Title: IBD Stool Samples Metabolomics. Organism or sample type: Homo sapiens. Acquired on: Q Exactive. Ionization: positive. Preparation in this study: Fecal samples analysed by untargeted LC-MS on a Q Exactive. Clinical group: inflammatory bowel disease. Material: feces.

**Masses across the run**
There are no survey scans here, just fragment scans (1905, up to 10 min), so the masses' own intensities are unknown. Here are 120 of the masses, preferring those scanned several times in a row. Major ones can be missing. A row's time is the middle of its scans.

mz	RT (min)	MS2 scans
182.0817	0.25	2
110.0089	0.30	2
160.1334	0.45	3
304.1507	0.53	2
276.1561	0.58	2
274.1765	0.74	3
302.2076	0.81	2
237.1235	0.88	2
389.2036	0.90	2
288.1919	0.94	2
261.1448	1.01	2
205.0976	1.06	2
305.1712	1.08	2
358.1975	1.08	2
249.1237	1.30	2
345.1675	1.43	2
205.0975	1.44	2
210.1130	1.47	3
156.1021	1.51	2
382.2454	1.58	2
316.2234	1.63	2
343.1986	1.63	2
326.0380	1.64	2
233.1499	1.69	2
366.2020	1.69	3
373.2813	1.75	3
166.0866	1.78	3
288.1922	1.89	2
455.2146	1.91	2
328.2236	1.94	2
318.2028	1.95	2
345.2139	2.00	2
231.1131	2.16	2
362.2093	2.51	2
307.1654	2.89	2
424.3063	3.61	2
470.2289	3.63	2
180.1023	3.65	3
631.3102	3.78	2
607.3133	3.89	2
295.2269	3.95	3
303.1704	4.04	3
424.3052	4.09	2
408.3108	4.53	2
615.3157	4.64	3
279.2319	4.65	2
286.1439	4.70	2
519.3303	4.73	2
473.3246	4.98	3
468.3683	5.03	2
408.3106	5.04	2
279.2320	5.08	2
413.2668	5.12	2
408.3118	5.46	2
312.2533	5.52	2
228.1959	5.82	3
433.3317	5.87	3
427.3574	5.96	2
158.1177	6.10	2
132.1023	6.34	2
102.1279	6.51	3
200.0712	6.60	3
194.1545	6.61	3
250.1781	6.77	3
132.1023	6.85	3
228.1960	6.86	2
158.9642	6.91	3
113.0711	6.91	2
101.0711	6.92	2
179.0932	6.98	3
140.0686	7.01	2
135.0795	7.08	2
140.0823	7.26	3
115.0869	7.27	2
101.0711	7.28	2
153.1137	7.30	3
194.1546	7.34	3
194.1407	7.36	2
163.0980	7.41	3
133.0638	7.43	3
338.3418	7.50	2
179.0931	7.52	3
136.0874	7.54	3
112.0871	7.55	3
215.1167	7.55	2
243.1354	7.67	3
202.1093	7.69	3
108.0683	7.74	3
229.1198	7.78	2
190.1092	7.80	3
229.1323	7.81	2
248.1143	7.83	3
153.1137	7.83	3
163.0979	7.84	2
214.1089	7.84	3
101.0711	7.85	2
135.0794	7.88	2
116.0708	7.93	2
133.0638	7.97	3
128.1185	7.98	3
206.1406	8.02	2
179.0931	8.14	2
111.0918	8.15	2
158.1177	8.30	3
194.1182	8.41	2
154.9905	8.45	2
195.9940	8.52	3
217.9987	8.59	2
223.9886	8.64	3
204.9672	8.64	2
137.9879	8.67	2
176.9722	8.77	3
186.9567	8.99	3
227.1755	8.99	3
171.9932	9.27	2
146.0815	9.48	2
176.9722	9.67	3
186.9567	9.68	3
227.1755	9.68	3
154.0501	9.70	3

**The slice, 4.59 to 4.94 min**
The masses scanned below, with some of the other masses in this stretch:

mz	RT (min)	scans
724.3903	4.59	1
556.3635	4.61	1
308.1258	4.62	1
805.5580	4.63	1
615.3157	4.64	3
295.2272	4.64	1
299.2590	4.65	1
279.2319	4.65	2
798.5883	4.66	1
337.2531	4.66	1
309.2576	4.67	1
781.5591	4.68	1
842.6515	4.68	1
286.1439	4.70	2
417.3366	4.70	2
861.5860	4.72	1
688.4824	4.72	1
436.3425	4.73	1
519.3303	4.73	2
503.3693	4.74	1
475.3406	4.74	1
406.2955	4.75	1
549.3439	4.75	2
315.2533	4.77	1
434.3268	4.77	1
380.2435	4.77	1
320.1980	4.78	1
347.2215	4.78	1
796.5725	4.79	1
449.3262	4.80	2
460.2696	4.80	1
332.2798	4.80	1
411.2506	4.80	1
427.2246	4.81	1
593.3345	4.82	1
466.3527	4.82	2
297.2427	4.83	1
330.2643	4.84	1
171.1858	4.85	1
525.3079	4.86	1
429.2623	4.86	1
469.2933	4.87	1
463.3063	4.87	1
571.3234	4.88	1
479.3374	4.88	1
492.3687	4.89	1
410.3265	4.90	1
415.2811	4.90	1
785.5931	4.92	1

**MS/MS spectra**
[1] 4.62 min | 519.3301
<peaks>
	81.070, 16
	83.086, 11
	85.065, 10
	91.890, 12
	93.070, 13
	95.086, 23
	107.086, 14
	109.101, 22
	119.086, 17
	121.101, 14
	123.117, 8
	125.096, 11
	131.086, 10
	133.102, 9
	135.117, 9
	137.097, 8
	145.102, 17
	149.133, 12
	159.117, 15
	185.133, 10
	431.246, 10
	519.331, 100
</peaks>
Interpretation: Ion formula probably C30H47O7+. A better scan would help confirm this.
Peaks: m/z 81.070 C6H9+; m/z 83.086 C6H11+; m/z 85.065 C5H9O+; m/z 93.070 C7H9+; m/z 95.086 C7H11+; m/z 107.086 C8H11+; m/z 109.101 C8H13+; m/z 119.086 C9H11+; m/z 121.101 C9H13+; m/z 123.117 C9H15+; m/z 125.096 C8H13O+; m/z 131.086 C10H11+; m/z 133.102 C10H13+; m/z 135.117 C10H15+; m/z 137.097 C9H13O+; m/z 145.102 C11H13+; m/z 149.133 C11H17+; m/z 159.117 C12H15+; m/z 185.133 C14H17+; m/z 519.331 C30H47O7+ precursor
Candidates for C30H46O7 [M+H]+, with the chance of each: Cucurbitacin F, CC(C)(O)C=CC(=O)C(C)(O)C1C(O)CC2(C)C3CC=C4C(CC(O)C(O)C4(C)C)C3(C)C(=O)CC12C (0.25); something else (0.75)

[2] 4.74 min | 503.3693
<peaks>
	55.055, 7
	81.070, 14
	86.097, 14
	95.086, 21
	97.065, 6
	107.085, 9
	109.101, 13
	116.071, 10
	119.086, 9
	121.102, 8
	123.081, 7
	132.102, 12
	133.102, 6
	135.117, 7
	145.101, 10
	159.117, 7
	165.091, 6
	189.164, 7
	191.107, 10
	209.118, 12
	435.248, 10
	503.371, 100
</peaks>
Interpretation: Tentative formulas, best first: C26H51N2O7+ 0.65. Assuming C26H51N2O7+: fragments: 209.118 C12H17O3+, 191.107 C12H15O2+, 189.164 C14H21+, 165.091 C10H13O2+, 159.117 C12H15+, 145.101 C11H13+, 135.117 C10H15+, 133.102 C10H13+, 132.102 C6H14NO2+, 123.081 C8H11O+, 121.102 C9H13+, 119.086 C9H11+, 116.071 C5H10NO2+, 109.101 C8H13+, 107.085 C8H11+, 97.065 C6H9O+, 95.086 C7H11+, 86.097 C5H12N+, 81.070 C6H9+, 55.055 C4H7+. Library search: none.

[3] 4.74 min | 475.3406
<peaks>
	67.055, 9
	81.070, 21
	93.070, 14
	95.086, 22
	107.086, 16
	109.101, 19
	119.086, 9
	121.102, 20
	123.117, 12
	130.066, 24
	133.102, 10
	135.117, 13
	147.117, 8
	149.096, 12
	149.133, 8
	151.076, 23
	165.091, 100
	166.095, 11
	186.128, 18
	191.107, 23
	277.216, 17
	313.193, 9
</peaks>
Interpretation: Ion formula probably C29H47O5+. A better scan would help confirm this.
Peaks: m/z 67.055 C5H7+; m/z 81.070 C6H9+; m/z 93.070 C7H9+; m/z 95.086 C7H11+; m/z 107.086 C8H11+; m/z 109.101 C8H13+; m/z 119.086 C9H11+; m/z 121.102 C9H13+; m/z 123.117 C9H15+; m/z 133.102 C10H13+; m/z 135.117 C10H15+; m/z 147.117 C11H15+; m/z 149.096 C10H13O+; m/z 149.133 C11H17+; m/z 151.076 C9H11O2+; m/z 165.091 C10H13O2+; m/z 191.107 C12H15O2+; m/z 277.216 C18H29O2+ (loss of C11H18O3)

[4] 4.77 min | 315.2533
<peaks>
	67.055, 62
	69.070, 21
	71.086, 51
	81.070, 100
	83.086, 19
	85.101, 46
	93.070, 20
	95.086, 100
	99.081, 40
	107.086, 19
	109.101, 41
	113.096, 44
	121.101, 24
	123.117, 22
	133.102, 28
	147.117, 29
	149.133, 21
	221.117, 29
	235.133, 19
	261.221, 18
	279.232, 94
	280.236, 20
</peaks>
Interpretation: C18H35O4+; most likely C18H34O4 as [M+H]+. No structure assigned.
Peaks: m/z 67.055 C5H7+; m/z 69.070 C5H9+; m/z 71.086 C5H11+; m/z 81.070 C6H9+; m/z 83.086 C6H11+; m/z 85.101 C6H13+; m/z 93.070 C7H9+; m/z 95.086 C7H11+; m/z 99.081 C6H11O+; m/z 107.086 C8H11+; m/z 109.101 C8H13+; m/z 113.096 C7H13O+; m/z 121.101 C9H13+; m/z 123.117 C9H15+ (loss of C9H20O4); m/z 133.102 C10H13+; m/z 147.117 C11H15+; m/z 149.133 C11H17+; m/z 261.221 C18H29O+ (loss of 3 H2O); m/z 279.232 C18H31O2+ (loss of 2 H2O)

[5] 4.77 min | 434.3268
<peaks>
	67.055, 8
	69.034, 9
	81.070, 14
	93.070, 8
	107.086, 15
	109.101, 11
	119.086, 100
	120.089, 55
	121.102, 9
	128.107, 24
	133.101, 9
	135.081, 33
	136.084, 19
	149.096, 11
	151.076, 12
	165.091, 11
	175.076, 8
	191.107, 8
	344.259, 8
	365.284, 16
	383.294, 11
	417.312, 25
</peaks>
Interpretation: Ion formula C26H44NO4+; adduct and structure open. A better scan would help confirm this.
Peaks: m/z 67.055 C5H7+; m/z 69.034 C4H5O+; m/z 81.070 C6H9+; m/z 93.070 C7H9+; m/z 107.086 C8H11+; m/z 109.101 C8H13+; m/z 119.086 C9H11+; m/z 121.102 C9H13+; m/z 128.107 C7H14NO+; m/z 133.101 C10H13+; m/z 135.081 C9H11O+; m/z 149.096 C10H13O+; m/z 151.076 C9H11O2+; m/z 165.091 C10H13O2+; m/z 175.076 C11H11O2+; m/z 191.107 C12H15O2+; m/z 344.259 C22H34NO2+ (loss of C4H10O2)

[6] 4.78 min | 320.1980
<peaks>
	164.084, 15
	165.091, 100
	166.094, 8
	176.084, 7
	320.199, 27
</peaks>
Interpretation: Tentative formulas, best first: C17H26N3O3+ 0.50; C15H31NO4P+ 0.49. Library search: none.

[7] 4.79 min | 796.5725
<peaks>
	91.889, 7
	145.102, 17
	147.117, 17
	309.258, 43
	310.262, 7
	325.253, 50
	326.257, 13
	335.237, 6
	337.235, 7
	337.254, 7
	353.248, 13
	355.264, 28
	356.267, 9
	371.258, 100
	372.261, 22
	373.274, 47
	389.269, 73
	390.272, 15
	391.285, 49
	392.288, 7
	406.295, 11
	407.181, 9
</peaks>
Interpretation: Ion formula probably C48H78NO8+.
Peaks: m/z 145.102 C11H13+; m/z 147.117 C11H15+; m/z 309.258 C23H33+; m/z 325.253 C23H33O+; m/z 335.237 C24H31O+; m/z 337.254 C24H33O+; m/z 353.248 C24H33O2+; m/z 355.264 C24H35O2+; m/z 371.258 C24H35O3+; m/z 373.274 C24H37O3+; m/z 389.269 C24H37O4+; m/z 391.285 C24H39O4+; m/z 406.295 C24H40NO4+
Candidates for C48H74O8 [M+NH4]+, with the chance of each: CC(CCC(=O)O)C1CCC2C3CCC4CC(OC(=O)CCC(C)C5CCC6C7C(O)CC8CC(O)CCC8(C)C7CC(=O)C56C)CCC4(C)C3CC(=O)C12C (in silico) (0.13); something else (0.87)

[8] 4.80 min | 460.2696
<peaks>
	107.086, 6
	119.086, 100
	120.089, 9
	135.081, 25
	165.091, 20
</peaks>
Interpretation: Tentative formulas, best first: C26H38NO6+ 0.82. Assuming C26H38NO6+: fragments: 165.091 C10H13O2+, 135.081 C9H11O+, 119.086 C9H11+, 107.086 C8H11+. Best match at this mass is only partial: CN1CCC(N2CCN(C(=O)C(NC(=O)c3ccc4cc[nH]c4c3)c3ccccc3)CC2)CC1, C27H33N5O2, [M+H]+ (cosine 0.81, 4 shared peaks).

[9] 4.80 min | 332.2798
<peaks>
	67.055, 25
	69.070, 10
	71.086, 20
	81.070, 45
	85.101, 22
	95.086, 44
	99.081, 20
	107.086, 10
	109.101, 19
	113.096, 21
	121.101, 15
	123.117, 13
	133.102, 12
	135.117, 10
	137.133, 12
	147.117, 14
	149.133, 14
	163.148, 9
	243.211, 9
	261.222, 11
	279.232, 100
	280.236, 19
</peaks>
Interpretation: Comes out with scan 4, and the two masses fit one molecule, C18H34O4, as [M+H]+ there and [M+NH4]+ here. So this ion is probably C18H38NO4+.
Peaks: m/z 67.055 C5H7+; m/z 69.070 C5H9+; m/z 71.086 C5H11+; m/z 81.070 C6H9+; m/z 85.101 C6H13+; m/z 95.086 C7H11+; m/z 99.081 C6H11O+; m/z 107.086 C8H11+; m/z 109.101 C8H13+; m/z 113.096 C7H13O+; m/z 121.101 C9H13+; m/z 123.117 C9H15+; m/z 133.102 C10H13+; m/z 135.117 C10H15+; m/z 137.133 C10H17+; m/z 147.117 C11H15+; m/z 149.133 C11H17+; m/z 163.148 C12H19+; m/z 243.211 C18H27+; m/z 261.222 C18H29O+; m/z 279.232 C18H31O2+ (loss of 2 H2O + NH3)

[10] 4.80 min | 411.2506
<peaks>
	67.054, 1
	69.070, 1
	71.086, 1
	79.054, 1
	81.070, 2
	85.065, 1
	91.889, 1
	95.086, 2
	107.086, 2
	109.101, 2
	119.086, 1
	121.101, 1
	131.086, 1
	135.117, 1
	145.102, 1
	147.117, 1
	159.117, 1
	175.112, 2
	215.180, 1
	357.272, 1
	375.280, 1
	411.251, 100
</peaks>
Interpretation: Ion formula probably C24H36NaO4+.
Peaks: m/z 67.054 C5H7+; m/z 69.070 C5H9+; m/z 71.086 C5H11+; m/z 79.054 C6H7+; m/z 81.070 C6H9+; m/z 85.065 C5H9O+; m/z 95.086 C7H11+; m/z 107.086 C8H11+; m/z 109.101 C8H13+; m/z 119.086 C9H11+; m/z 121.101 C9H13+; m/z 131.086 C10H11+; m/z 135.117 C10H15+; m/z 145.102 C11H13+; m/z 147.117 C11H15+; m/z 159.117 C12H15+; m/z 175.112 C12H15O+; m/z 215.180 C16H23+ (loss of C8H13NaO4); m/z 411.251 C24H36NaO4+ precursor

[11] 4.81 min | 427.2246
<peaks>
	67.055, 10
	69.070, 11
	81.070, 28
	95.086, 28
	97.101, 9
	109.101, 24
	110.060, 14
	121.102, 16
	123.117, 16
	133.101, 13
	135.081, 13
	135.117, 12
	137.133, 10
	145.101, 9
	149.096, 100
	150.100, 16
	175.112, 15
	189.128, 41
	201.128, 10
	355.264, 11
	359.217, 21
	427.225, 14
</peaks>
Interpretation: Small ions: 149.096 C10H13O+, 145.101 C11H13+, 137.133 C10H17+, 135.117 C10H15+, 135.081 C9H11O+, 133.101 C10H13+, 123.117 C9H15+, 121.102 C9H13+, 110.060 C6H8NO+, 109.101 C8H13+, 97.101 C7H13+, 95.086 C7H11+, 81.070 C6H9+, 69.070 C5H9+, 67.055 C5H7+. Tentative formulas, best first: C24H31N2O5+ 0.13. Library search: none. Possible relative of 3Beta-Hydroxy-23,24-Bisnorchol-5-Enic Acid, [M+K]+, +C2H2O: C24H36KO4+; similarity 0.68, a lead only.

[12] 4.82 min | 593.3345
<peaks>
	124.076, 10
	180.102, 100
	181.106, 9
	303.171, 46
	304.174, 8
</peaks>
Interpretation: [M+H]+ of C33H44N4O6; best candidate, uncertain: Urobilinogen, CCC1=C(C)C(Cc2[nH]c(Cc3[nH]c(CC4NC(=O)C(C)=C4CC)c(C)c3CCC(=O)O)c(CCC(=O)O)c2C)NC1=O.
Peaks: m/z 124.076 C7H10NO+; m/z 180.102 C10H14NO2+; m/z 303.171 C17H23N2O3+
Candidates for C33H44N4O6 [M+H]+, with the chance of each: Urobilinogen, CCC1=C(C)C(Cc2[nH]c(Cc3[nH]c(CC4NC(=O)C(C)=C4CC)c(C)c3CCC(=O)O)c(CCC(=O)O)c2C)NC1=O (0.65); CCC1=C(C)C(Cc2[nH]c(Cc3[nH]c(CC4NC(=O)C(CC)=C4C)c(C)c3CCC(=O)O)c(CCC(=O)O)c2C)NC1=O (0.06); something else (0.29)

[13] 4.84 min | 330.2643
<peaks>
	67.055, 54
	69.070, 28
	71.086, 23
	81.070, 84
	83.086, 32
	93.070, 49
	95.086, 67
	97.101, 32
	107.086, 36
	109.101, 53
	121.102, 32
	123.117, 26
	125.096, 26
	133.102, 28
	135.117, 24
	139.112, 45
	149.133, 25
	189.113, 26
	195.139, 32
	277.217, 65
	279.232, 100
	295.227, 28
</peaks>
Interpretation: Ion formula C18H36NO4+; adduct and structure open.
Peaks: m/z 67.055 C5H7+; m/z 69.070 C5H9+; m/z 71.086 C5H11+; m/z 81.070 C6H9+; m/z 83.086 C6H11+; m/z 93.070 C7H9+; m/z 95.086 C7H11+; m/z 97.101 C7H13+; m/z 107.086 C8H11+; m/z 109.101 C8H13+; m/z 121.102 C9H13+; m/z 123.117 C9H15+; m/z 125.096 C8H13O+; m/z 133.102 C10H13+; m/z 135.117 C10H15+; m/z 139.112 C9H15O+ (loss of C9H21NO3); m/z 149.133 C11H17+; m/z 189.113 C9H17O4+ (loss of C9H19N); m/z 277.217 C18H29O2+ (loss of 2 H2O + NH3); m/z 295.227 C18H31O3+ (loss of H2O + NH3)

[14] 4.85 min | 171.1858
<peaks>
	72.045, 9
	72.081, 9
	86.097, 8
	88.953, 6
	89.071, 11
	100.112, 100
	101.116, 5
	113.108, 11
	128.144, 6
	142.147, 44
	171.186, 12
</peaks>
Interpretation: C10H23N2+; most likely C10H22N2 as [M+H]+. No structure assigned.
Peaks: m/z 72.081 C4H10N+ (loss of C6H13N); m/z 86.097 C5H12N+ (loss of C5H11N); m/z 100.112 C6H14N+ (loss of C4H9N); m/z 113.108 C6H13N2+ (loss of C4H10); m/z 128.144 C8H18N+ (loss of C2H5N); m/z 171.186 C10H23N2+ precursor
Candidates for C10H22N2 [M+H]+, with the chance of each: N,N,N',N'-tetraethylethene-1,2-diamine, CCN(C=CN(CC)CC)CC (0.17); something else (0.83)

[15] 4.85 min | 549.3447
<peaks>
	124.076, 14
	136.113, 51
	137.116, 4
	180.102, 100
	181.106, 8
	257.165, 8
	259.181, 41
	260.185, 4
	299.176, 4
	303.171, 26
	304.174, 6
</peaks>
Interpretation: Small ions: 136.113 C9H14N+, 124.076 C7H10NO+. No confident formula. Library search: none.

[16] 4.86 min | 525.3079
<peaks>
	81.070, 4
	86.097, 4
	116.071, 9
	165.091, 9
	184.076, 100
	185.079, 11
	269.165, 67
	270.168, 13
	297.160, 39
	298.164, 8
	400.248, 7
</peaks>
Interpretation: Small ions: 116.071 C5H10NO2+. Tentative formulas, best first: C29H41N4O5+ 0.20. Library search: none.

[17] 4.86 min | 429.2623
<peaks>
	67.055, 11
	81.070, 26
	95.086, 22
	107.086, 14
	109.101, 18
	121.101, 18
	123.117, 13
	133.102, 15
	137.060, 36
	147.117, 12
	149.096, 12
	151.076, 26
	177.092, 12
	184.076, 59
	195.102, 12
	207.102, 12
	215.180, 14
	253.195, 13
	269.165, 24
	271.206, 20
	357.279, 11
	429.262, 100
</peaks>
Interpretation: Small ions: 151.076 C9H11O2+, 149.096 C10H13O+, 147.117 C11H15+, 137.060 C8H9O2+, 133.102 C10H13+, 123.117 C9H15+, 121.101 C9H13+, 109.101 C8H13+, 107.086 C8H11+, 95.086 C7H11+, 81.070 C6H9+, 67.055 C5H7+. No confident formula. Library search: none.

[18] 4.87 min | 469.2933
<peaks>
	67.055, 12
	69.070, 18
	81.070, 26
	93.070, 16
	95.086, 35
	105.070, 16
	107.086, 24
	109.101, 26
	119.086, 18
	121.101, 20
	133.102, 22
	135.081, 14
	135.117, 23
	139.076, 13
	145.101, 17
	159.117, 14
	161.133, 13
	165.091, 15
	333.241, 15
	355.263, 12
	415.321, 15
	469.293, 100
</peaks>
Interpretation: Tentative formulas, best first: C22H46O8P+ 0.58; C27H42NaO5+ 0.11. If right, neutral C22H45O8P, [M+H]+. Assuming C22H46O8P+: fragments: 165.091 C10H13O2+, 161.133 C12H17+, 159.117 C12H15+, 145.101 C11H13+, 139.076 C8H11O2+, 135.117 C10H15+, 135.081 C9H11O+, 133.102 C10H13+, 121.101 C9H13+, 119.086 C9H11+, 109.101 C8H13+, 107.086 C8H11+, 105.070 C8H9+, 95.086 C7H11+, 93.070 C7H9+, 81.070 C6H9+, 69.070 C5H9+, 67.055 C5H7+. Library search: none.

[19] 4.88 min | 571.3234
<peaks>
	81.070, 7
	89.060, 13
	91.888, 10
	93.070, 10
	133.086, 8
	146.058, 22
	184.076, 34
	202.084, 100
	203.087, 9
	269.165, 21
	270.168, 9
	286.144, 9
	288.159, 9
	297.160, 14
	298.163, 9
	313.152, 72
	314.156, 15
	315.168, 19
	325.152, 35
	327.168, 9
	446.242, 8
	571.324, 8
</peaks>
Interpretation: Small ions: 133.086 C6H13O3+, 93.070 C7H9+, 89.060 C4H9O2+, 81.070 C6H9+. No confident formula. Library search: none.

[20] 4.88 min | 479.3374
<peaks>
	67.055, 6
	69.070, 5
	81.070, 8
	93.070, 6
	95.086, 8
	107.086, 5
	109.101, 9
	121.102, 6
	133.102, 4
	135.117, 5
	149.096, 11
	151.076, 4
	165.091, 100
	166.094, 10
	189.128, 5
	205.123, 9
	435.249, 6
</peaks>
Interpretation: C28H47O6+; most likely C28H46O6 as [M+H]+. No structure assigned.
Peaks: m/z 67.055 C5H7+; m/z 69.070 C5H9+; m/z 81.070 C6H9+; m/z 93.070 C7H9+; m/z 95.086 C7H11+; m/z 107.086 C8H11+; m/z 109.101 C8H13+; m/z 121.102 C9H13+; m/z 133.102 C10H13+; m/z 135.117 C10H15+; m/z 149.096 C10H13O+; m/z 151.076 C9H11O2+; m/z 165.091 C10H13O2+; m/z 189.128 C13H17O+; m/z 205.123 C13H17O2+

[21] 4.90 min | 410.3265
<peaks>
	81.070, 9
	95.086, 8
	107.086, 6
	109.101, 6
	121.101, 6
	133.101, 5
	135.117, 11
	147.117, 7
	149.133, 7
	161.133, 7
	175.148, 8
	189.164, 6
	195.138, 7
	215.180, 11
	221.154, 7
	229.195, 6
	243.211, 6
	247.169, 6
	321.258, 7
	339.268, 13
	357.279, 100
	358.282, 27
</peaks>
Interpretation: Deoxycholic acid, C24H40O4, [M+NH4]+, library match (level 2). SMILES CC(CCC(=O)O)C1CCC2C3CCC4CC(O)CCC4(C)C3CC(O)C12C Alternative with the same formula: ChenoDeoxyCholic acid (CC(CCC(=O)O)C1CCC2C3C(O)CC4CC(O)CCC4(C)C3CCC12C).
Peaks: m/z 81.070 C6H9+; m/z 95.086 C7H11+; m/z 107.086 C8H11+; m/z 109.101 C8H13+; m/z 121.101 C9H13+; m/z 133.101 C10H13+; m/z 135.117 C10H15+; m/z 147.117 C11H15+; m/z 149.133 C11H17+; m/z 161.133 C12H17+; m/z 175.148 C13H19+; m/z 189.164 C14H21+; m/z 195.138 C12H19O2+; m/z 215.180 C16H23+; m/z 221.154 C14H21O2+ (loss of C10H23NO2); m/z 321.258 C24H33+; m/z 339.268 C24H35O+; m/z 357.279 C24H37O2+ (loss of 2 H2O + NH3)

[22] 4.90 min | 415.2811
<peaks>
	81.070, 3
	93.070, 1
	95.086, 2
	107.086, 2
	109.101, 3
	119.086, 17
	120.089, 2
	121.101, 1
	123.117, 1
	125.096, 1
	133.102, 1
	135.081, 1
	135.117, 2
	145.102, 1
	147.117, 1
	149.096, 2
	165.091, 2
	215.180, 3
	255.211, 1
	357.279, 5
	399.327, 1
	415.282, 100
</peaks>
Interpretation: Appears at about the same time as scan 21, and together they fit one molecule, C24H40O4, as [M+NH4]+ there and [M+Na]+ here. [M+Na]+ of C24H40O4; best candidate, uncertain: Deoxycholic acid, CC(CCC(=O)O)C1CCC2C3CCC4CC(O)CCC4(C)C3CC(O)C12C.
Peaks: m/z 81.070 C6H9+; m/z 93.070 C7H9+; m/z 95.086 C7H11+; m/z 107.086 C8H11+; m/z 109.101 C8H13+; m/z 119.086 C9H11+; m/z 121.101 C9H13+; m/z 123.117 C9H15+; m/z 125.096 C8H13O+; m/z 133.102 C10H13+; m/z 135.081 C9H11O+; m/z 135.117 C10H15+; m/z 145.102 C11H13+; m/z 147.117 C11H15+; m/z 149.096 C10H13O+; m/z 165.091 C10H13O2+; m/z 215.180 C16H23+; m/z 255.211 C19H27+; m/z 357.279 C24H37O2+; m/z 415.282 C24H40NaO4+ precursor
Candidates for C24H40O4 [M+Na]+, with the chance of each: Deoxycholic acid, CC(CCC(=O)O)C1CCC2C3CCC4CC(O)CCC4(C)C3CC(O)C12C (0.63); something else (0.37)

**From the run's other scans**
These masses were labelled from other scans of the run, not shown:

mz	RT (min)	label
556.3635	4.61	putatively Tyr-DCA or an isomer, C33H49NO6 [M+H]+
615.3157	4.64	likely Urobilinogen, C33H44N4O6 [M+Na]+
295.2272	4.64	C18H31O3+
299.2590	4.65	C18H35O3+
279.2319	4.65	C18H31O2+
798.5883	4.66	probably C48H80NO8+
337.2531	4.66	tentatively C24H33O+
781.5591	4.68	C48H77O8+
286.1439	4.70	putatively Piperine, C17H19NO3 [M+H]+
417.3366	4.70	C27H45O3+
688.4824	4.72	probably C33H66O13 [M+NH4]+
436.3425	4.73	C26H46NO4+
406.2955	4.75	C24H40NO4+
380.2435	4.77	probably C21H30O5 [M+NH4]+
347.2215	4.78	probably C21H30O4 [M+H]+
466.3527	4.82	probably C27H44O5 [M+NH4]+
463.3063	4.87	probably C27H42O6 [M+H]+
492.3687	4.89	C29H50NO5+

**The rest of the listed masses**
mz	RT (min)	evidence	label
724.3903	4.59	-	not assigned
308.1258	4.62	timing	probably [M+Na]+ of the molecule that gives 286.1439 (putatively Piperine)
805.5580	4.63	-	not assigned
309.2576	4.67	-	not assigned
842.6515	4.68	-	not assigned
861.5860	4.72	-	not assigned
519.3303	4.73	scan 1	tentatively C30H47O7+
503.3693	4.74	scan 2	not assigned
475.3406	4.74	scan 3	tentatively C29H47O5+
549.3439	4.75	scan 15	not assigned
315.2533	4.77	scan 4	probably C18H34O4 [M+H]+
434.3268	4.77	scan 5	probably C26H44NO4+
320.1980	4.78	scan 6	not assigned
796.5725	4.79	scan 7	tentatively C48H78NO8+
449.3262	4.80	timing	probably [M+H]+ of the molecule that gives 466.3527 (C27H44O5)
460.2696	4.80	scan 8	not assigned
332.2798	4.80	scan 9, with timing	probably [M+NH4]+ of the molecule that gives 315.2533 (C18H34O4)
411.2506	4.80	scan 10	tentatively C24H36NaO4+
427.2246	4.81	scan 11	not assigned
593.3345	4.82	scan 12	tentatively Urobilinogen, C33H44N4O6 [M+H]+
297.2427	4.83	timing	probably [M+H-H2O]+ of the molecule that gives 315.2533 (C18H34O4)
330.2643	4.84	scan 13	C18H36NO4+
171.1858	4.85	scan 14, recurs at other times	probably C10H22N2 [M+H]+ (perhaps background, or a peak's tail)
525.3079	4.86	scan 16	not assigned
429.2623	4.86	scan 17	not assigned
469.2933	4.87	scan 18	not assigned
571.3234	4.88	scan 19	not assigned
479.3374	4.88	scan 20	probably C28H46O6 [M+H]+
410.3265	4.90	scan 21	putatively Deoxycholic acid or an isomer, C24H40O4 [M+NH4]+
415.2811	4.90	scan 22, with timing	probably [M+Na]+ of the molecule that gives 410.3265 (putatively Deoxycholic acid or an isomer)
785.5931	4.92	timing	probably [2M+H]+ of the molecule that gives 410.3265 (putatively Deoxycholic acid or an isomer)

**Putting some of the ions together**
- At 4.70 min, 2 masses probably come from one molecule, putatively Piperine (C17H19NO3): 286.1439 [M+H]+ and 308.1258 [M+Na]+.
- At 4.77 min, 3 masses probably come from one molecule, C18H34O4: 315.2533 [M+H]+, 332.2798 [M+NH4]+ and 297.2427 [M+H-H2O]+.
- At 4.82 min, 2 masses probably come from one molecule, C27H44O5: 466.3527 [M+NH4]+ and 449.3262 [M+H]+.
- At 4.90 min, 3 masses probably come from one molecule, putatively Deoxycholic acid or an isomer (C24H40O4): 410.3265 [M+NH4]+, 415.2811 [M+Na]+ and 785.5931 [2M+H]+.